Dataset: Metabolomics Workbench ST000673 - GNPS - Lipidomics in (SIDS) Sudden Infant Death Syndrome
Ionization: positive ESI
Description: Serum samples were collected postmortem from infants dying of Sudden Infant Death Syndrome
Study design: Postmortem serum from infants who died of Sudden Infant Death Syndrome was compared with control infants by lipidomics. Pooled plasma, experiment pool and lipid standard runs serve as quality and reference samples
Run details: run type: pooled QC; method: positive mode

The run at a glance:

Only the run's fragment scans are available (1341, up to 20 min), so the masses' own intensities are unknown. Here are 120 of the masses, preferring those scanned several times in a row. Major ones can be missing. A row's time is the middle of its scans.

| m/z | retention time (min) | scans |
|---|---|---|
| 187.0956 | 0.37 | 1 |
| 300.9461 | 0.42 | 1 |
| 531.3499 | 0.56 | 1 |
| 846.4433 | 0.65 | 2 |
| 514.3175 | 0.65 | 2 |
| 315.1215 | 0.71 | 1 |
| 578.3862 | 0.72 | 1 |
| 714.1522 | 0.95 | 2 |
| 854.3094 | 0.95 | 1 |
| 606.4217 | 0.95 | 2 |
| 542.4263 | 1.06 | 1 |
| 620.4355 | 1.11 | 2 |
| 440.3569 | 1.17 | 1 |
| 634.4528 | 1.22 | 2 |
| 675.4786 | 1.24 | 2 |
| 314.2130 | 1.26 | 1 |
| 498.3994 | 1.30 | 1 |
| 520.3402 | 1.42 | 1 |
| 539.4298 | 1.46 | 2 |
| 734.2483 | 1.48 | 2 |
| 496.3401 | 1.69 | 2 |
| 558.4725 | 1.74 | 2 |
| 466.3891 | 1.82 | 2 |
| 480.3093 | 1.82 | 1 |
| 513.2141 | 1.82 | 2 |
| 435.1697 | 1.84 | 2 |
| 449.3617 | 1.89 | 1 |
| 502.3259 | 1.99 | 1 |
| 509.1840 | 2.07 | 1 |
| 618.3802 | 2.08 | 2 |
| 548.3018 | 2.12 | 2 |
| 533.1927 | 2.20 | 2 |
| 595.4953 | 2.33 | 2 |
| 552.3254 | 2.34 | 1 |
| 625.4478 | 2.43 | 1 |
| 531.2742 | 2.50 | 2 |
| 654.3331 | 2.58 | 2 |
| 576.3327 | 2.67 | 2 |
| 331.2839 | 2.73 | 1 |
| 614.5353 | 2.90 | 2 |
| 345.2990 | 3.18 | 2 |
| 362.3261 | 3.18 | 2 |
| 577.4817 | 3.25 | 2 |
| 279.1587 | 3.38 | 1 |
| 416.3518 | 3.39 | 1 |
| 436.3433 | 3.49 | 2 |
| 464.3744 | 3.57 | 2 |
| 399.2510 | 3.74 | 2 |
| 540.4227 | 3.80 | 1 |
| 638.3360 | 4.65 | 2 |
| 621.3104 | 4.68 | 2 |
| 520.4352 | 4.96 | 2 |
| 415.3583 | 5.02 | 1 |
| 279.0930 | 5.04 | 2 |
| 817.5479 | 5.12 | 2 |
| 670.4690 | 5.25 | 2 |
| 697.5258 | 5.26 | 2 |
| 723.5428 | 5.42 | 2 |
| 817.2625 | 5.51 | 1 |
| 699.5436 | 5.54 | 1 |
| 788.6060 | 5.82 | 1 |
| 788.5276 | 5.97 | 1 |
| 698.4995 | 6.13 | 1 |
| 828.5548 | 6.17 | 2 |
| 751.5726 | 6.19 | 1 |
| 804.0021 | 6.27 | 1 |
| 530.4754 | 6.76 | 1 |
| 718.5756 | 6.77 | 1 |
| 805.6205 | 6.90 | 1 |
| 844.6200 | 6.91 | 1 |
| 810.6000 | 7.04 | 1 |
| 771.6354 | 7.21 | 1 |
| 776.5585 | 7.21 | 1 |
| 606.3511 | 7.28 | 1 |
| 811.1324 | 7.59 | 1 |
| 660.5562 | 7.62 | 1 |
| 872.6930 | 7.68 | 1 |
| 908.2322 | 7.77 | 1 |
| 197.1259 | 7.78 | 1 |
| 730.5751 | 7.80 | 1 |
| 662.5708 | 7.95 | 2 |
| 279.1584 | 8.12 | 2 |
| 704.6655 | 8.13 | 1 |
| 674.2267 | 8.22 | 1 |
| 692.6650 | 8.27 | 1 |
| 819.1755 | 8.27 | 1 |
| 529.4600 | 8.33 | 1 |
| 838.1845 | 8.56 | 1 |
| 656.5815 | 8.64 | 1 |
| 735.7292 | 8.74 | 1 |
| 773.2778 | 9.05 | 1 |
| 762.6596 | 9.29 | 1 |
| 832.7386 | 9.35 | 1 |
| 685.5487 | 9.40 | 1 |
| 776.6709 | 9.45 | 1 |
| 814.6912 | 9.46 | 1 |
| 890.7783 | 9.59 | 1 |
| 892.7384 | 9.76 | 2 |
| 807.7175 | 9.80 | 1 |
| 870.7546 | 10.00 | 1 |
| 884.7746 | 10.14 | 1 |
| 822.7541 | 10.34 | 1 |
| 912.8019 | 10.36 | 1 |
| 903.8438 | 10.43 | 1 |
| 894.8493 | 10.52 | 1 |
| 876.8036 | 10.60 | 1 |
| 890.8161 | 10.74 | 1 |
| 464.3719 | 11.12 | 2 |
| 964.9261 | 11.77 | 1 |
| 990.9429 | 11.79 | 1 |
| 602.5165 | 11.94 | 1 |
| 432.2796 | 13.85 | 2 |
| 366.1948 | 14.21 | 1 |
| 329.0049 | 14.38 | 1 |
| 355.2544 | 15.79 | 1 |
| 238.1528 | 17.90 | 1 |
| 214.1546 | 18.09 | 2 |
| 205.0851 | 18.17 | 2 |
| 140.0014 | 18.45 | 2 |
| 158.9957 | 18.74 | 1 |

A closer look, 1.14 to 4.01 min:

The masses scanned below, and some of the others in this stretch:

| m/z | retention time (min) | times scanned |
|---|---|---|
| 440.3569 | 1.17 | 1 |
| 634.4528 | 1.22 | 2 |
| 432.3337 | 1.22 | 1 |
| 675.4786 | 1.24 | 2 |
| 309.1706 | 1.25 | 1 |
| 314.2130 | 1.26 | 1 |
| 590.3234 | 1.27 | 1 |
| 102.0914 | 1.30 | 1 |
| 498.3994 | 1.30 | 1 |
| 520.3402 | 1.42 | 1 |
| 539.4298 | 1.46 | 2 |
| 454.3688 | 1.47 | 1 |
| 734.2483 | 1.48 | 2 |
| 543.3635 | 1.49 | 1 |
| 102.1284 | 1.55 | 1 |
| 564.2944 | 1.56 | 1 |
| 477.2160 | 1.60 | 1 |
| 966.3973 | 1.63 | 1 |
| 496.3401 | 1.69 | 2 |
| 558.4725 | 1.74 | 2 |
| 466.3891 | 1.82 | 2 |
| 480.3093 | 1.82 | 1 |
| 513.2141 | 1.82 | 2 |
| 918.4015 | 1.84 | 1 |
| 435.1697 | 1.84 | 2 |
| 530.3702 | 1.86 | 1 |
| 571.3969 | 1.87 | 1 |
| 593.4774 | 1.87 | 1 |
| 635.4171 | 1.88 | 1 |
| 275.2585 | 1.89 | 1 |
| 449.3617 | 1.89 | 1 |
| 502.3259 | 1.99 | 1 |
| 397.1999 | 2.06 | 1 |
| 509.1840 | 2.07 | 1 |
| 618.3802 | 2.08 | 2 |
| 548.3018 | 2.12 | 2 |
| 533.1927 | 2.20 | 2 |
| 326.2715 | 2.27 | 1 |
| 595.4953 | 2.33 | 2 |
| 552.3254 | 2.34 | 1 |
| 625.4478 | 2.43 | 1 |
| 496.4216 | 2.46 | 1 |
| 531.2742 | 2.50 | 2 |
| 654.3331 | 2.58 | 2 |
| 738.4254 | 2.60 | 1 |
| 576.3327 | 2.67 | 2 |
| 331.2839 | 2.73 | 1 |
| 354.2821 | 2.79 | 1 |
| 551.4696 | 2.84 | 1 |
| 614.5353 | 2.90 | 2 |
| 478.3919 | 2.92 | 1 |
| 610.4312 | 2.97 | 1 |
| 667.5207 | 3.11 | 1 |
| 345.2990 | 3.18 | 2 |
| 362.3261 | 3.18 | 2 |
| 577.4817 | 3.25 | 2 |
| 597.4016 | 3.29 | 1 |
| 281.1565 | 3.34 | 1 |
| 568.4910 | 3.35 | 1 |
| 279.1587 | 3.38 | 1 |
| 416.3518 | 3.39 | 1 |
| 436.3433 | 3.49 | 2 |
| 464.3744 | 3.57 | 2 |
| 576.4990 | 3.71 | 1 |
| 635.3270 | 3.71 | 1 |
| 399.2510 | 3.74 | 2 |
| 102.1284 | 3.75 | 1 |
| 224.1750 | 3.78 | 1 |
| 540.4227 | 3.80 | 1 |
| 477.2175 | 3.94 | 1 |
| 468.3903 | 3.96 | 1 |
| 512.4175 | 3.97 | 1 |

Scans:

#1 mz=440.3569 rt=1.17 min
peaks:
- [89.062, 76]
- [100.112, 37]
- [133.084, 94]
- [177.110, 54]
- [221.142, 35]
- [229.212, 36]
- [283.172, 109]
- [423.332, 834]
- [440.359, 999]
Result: Tentatively CCCCCCCCCCOCCOCCOCCOCCOCCOCCO or a related isomer (C22H46O7, [M+NH4]+). This scan alone may not settle the call.
Peaks: 440.359 = precursor | 423.332 = C22H47O7+ (loss of NH3)

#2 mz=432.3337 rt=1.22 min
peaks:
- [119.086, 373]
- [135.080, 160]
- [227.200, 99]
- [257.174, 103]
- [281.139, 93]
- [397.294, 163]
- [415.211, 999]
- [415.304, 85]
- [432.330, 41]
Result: Ion formula probably C23H46NO6+.

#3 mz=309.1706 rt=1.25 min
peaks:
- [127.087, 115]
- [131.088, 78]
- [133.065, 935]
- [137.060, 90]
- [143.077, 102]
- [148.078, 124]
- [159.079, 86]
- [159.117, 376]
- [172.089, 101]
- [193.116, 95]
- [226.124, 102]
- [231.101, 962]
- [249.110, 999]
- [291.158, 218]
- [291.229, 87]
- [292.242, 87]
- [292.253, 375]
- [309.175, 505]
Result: Fragments with one fitting formula: 159.117 C12H15+, 127.087 C6H11N2O+.

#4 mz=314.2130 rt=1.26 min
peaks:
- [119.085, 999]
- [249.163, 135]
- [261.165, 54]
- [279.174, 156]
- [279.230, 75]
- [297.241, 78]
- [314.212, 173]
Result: Likely formula C20H24O2 ([M+NH4]+, ion C20H28NO2+).
Peaks: 314.212 = precursor | 279.174 = C20H23O+ (loss of H2O + NH3) | 261.165 = C20H21+ (loss of 2 H2O + NH3) | 249.163 = C19H21+ | 119.085 = C9H11+ (loss of C11H17NO2)

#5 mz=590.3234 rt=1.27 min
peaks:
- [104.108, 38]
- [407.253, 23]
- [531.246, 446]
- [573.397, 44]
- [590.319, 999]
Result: Probably LPC 22:6, C30H50NO7P, as [M+Na]+.
Peaks: 590.319 = precursor | 531.246 = C27H41NaO7P+ (loss of C3H9N) | 407.253 = C18H41NaO6P+ (loss of C12H9NO) | 104.108 = C5H14NO+

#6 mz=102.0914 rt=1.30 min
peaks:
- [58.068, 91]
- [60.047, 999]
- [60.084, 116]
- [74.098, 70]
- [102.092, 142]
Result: Ion formula probably C5H12NO+. Some main peaks are unassigned, so the spectrum may be mixed.

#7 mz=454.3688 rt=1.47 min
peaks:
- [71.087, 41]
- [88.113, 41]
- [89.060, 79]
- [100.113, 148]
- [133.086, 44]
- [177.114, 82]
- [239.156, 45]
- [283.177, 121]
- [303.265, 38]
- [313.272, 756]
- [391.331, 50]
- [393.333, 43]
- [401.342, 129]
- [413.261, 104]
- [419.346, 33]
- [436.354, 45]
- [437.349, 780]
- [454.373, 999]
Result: Fragments with one fitting formula: 100.113 C6H14N+, 89.060 C4H9O2+, 88.113 C5H14N+.

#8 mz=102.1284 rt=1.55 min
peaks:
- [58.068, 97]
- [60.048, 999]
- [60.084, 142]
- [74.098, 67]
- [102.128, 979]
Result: Ion formula probably C6H16N+.

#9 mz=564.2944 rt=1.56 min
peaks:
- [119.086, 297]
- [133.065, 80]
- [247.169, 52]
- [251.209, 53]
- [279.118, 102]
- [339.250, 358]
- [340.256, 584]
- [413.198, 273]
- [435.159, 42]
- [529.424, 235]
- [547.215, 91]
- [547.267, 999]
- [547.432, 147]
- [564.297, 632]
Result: Mass differences fit NH3 to 547.267. Fragments with one fitting formula: 119.086 C9H11+.

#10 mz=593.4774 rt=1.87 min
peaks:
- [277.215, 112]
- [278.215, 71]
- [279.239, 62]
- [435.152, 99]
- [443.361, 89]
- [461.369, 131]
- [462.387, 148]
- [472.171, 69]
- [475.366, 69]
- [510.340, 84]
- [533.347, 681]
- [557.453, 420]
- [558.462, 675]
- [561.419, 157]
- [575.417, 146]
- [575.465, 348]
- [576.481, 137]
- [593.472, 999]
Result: Ion formula probably C36H65O6+.

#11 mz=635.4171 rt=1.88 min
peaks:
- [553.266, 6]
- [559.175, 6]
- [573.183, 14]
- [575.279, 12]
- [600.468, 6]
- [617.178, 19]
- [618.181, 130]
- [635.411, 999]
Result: Ion formula probably C31H64KO10+. This ion alone may not settle the call.

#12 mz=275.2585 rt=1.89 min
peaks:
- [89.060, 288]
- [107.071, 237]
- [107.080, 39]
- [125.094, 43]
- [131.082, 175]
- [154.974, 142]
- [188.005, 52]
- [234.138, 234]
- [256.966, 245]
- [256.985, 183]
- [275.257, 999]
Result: Fragments with one fitting formula: 107.071 C4H11O3+, 89.060 C4H9O2+. Possible markers: 89.060 (polyethylene glycol unit).

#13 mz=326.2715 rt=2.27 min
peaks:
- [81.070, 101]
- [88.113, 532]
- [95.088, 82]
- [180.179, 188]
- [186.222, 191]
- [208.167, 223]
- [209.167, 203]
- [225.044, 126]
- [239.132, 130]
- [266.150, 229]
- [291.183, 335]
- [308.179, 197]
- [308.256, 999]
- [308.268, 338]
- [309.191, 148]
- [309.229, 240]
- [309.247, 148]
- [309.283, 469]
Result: Fragments with one fitting formula: 88.113 C5H14N+, 81.070 C6H9+.

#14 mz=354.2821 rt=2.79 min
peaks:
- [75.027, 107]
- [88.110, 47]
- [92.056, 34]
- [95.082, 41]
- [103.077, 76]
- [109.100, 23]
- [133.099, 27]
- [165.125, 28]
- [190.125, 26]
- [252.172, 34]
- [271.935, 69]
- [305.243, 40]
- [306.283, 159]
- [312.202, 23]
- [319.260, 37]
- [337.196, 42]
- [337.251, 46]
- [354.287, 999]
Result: Not annotated.

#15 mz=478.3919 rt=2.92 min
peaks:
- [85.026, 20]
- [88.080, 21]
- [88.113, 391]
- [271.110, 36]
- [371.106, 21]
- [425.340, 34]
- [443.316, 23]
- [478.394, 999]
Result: Fragments with one fitting formula: 88.113 C5H14N+. Candidate ion formulas, none certain: C29H52NO4+ 0.24.

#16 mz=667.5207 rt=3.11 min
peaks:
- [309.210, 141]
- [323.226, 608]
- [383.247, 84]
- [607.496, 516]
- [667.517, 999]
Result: Candidate ion formulas, none certain: C36H77O6P2+ 0.28; C45H67N2O2+ 0.08.

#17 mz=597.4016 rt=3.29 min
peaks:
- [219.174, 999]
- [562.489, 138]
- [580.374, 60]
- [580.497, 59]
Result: Candidate ion formulas, none certain: C34H53N4O5+ 0.36.

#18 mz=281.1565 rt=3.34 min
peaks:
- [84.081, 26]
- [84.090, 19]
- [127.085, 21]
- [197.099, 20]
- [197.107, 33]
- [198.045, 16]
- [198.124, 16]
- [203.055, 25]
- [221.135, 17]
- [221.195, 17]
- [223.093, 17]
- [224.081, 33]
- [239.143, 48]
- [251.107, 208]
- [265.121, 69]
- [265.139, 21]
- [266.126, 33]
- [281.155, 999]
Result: Unknown.

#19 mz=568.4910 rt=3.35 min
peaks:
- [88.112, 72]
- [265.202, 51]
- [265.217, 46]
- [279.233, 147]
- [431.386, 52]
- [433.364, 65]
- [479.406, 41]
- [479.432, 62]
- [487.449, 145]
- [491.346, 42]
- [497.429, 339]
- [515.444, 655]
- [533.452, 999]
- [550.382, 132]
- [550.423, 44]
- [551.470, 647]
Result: Ion formula probably C34H66NO5+.
Peaks: 551.470 = C34H63O5+ (loss of NH3) | 515.444 = C34H59O3+ (loss of 2 H2O + NH3) | 487.449 = C33H59O2+ | 279.233 = C18H31O2+ | 265.217 = C17H29O2+ | 265.202 = C13H29O5+

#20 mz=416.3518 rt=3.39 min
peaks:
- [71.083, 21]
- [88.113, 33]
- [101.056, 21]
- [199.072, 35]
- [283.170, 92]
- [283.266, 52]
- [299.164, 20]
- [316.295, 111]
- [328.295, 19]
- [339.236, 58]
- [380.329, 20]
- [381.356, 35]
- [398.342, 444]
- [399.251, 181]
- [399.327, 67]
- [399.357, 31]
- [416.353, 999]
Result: Likely formula C27H45NO2 ([M+H]+, ion C27H46NO2+).
Peaks: 416.353 = precursor | 399.327 = C27H43O2+ (loss of NH3) | 398.342 = C27H44NO+ (loss of H2O) | 380.329 = C27H42N+ (loss of 2 H2O) | 88.113 = C5H14N+

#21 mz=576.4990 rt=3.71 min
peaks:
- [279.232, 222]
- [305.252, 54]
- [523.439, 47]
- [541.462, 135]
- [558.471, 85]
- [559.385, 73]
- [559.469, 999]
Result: Likely formula C36H62O4 ([M+NH4]+, ion C36H66NO4+).
Structure candidates for C36H62O4 [M+NH4]+, most likely first: CCCCCC1C=CC2C(C=CC(CCCCCCCC(=O)O)C2CCCCCCCC(=O)O)C1CCCCC, p=9% | CCCCCC=CCC=CCC=CCC=CCCCC(=O)OCCCCCCCCCCCCCCCC(=O)O, p=3% | something else, p=88%
Peaks: 559.469 = C36H63O4+ (loss of NH3) | 541.462 = C36H61O3+ (loss of H2O + NH3) | 279.232 = C18H31O2+

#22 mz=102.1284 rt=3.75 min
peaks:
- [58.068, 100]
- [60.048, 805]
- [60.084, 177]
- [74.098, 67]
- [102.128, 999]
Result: Ion formula probably C6H16N+.

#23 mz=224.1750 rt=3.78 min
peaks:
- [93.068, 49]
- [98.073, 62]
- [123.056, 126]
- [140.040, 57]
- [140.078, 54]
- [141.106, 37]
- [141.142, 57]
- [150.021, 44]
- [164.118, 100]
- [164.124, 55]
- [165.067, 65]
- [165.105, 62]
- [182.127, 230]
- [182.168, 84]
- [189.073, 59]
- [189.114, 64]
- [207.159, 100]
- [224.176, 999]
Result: Unknown.

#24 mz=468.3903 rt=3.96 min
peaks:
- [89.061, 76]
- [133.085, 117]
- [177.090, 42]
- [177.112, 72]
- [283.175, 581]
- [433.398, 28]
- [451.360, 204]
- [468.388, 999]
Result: Tentatively Hexaethylene glycol monododecyl ether, CCCCCCCCCCCCOCCOCCOCCOCCOCCOCCO or a related isomer (C24H50O7, [M+NH4]+).
Structure candidates for C24H50O7 [M+NH4]+, most likely first: Hexaethylene glycol monododecyl ether, CCCCCCCCCCCCOCCOCCOCCOCCOCCOCCO, p=27% | CCCCCCCCCCC(C)OCCOCCOCCOCCOCCOCCO (in silico), p=4% | CCCCCCCC(CCCC)OCCOCCOCCOCCOCCOCCO, p=3% | something else, p=66%
Peaks: 468.388 = precursor | 283.175 = C12H27O7+ (loss of C12H27N) | 177.090 = C11H13O2+

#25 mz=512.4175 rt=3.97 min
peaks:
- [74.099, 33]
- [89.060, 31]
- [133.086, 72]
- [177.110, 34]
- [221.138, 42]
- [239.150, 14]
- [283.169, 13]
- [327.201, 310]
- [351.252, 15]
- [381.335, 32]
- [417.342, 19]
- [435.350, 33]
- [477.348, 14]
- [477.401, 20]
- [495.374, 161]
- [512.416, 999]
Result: Tentatively Dodecylheptaglycol, CCCCCCCCCCCCOCCOCCOCCOCCOCCOCCOCCO or a related isomer (C26H54O8, [M+NH4]+).
Structure candidates for C26H54O8 [M+NH4]+, most likely first: Dodecylheptaglycol, CCCCCCCCCCCCOCCOCCOCCOCCOCCOCCOCCO, p=40% | something else, p=60%
Peaks: 512.416 = precursor | 381.335 = C24H45O3+ | 327.201 = C14H31O8+ (loss of C12H27N) | 239.150 = C10H23O6+ | 221.138 = C10H21O5+ | 133.086 = C6H13O3+ | 89.060 = C4H9O2+

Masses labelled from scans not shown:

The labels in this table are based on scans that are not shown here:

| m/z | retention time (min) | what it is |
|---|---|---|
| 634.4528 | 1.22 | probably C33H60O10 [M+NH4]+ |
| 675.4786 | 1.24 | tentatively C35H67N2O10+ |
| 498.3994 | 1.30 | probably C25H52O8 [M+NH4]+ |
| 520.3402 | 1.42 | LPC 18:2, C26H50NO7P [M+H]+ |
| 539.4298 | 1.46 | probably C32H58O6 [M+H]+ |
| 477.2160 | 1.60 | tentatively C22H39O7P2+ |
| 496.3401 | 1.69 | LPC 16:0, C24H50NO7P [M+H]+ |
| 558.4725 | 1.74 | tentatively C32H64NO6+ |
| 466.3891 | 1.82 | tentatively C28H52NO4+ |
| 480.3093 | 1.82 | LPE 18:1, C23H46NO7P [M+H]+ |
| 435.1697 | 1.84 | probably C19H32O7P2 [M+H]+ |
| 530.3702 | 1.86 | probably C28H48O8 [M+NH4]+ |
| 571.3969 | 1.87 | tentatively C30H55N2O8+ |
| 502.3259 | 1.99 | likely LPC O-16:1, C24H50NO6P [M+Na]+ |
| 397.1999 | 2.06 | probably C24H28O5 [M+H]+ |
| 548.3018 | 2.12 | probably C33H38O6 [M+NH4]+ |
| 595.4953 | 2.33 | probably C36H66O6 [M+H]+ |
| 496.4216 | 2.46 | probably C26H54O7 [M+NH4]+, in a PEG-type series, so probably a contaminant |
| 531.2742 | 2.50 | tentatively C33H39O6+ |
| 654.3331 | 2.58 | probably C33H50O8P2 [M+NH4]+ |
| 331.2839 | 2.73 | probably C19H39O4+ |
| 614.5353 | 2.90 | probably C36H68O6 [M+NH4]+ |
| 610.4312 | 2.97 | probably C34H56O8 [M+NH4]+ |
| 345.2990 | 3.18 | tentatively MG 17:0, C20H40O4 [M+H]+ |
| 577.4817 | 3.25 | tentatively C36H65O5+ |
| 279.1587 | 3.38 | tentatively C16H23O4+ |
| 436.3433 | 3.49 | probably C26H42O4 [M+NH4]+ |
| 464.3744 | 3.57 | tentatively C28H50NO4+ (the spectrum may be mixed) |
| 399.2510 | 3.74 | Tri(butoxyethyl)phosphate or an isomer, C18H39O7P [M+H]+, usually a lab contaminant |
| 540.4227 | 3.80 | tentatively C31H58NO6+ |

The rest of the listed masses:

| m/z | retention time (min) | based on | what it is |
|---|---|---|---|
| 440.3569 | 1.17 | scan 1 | tentatively CCCCCCCCCCOCCOCCOCCOCCOCCOCCO or an isomer, C22H46O7 [M+NH4]+, usually a lab contaminant |
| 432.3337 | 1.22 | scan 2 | tentatively C23H46NO6+ |
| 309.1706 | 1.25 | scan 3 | unassigned |
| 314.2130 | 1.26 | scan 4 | probably C20H24O2 [M+NH4]+ |
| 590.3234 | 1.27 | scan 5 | likely LPC 22:6, C30H50NO7P [M+Na]+ |
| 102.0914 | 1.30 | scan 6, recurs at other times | tentatively C5H12NO+ (the spectrum may be mixed) (perhaps background, or a peak's tail) |
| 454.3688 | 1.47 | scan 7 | unassigned |
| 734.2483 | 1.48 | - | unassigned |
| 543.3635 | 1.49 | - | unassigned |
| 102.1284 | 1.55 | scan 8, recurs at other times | tentatively C6H16N+ (perhaps background, or a peak's tail) |
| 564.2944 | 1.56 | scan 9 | unassigned |
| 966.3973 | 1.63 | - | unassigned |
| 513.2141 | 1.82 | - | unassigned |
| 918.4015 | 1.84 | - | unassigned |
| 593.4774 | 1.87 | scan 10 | tentatively C36H65O6+ |
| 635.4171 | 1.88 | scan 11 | tentatively C31H64KO10+ |
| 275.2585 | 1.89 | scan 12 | unassigned |
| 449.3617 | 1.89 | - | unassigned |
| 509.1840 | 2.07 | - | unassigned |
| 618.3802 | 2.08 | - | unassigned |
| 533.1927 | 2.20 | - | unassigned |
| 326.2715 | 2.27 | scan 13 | unassigned |
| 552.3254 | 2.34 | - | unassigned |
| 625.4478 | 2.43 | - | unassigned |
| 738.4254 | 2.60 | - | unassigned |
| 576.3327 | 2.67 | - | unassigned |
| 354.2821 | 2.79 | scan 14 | unassigned |
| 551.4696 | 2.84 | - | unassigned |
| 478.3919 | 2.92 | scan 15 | unassigned |
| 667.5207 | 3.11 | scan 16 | unassigned |
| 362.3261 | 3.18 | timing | probably [M+NH4]+ of the molecule that gives 345.2990 (tentatively MG 17:0) |
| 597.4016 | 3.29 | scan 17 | unassigned |
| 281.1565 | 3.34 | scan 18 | unassigned |
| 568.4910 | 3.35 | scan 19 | tentatively C34H66NO5+ |
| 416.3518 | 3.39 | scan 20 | probably C27H45NO2 [M+H]+ |
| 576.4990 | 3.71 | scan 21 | probably C36H62O4 [M+NH4]+ |
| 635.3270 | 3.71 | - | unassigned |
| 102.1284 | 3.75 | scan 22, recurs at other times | tentatively C6H16N+ (perhaps background, or a peak's tail) |
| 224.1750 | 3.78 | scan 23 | unassigned |
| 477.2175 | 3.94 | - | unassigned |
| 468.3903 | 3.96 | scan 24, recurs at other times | tentatively Hexaethylene glycol monododecyl ether or an isomer, C24H50O7 [M+NH4]+, usually a lab contaminant (perhaps background, or a peak's tail) |
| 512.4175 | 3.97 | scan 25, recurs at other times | tentatively Dodecylheptaglycol or an isomer, C26H54O8 [M+NH4]+, usually a lab contaminant (perhaps background, or a peak's tail) |

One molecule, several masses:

- At 3.18 min, 2 masses probably come from one molecule, tentatively MG 17:0 (C20H40O4): 345.2990 [M+H]+ and 362.3261 [M+NH4]+.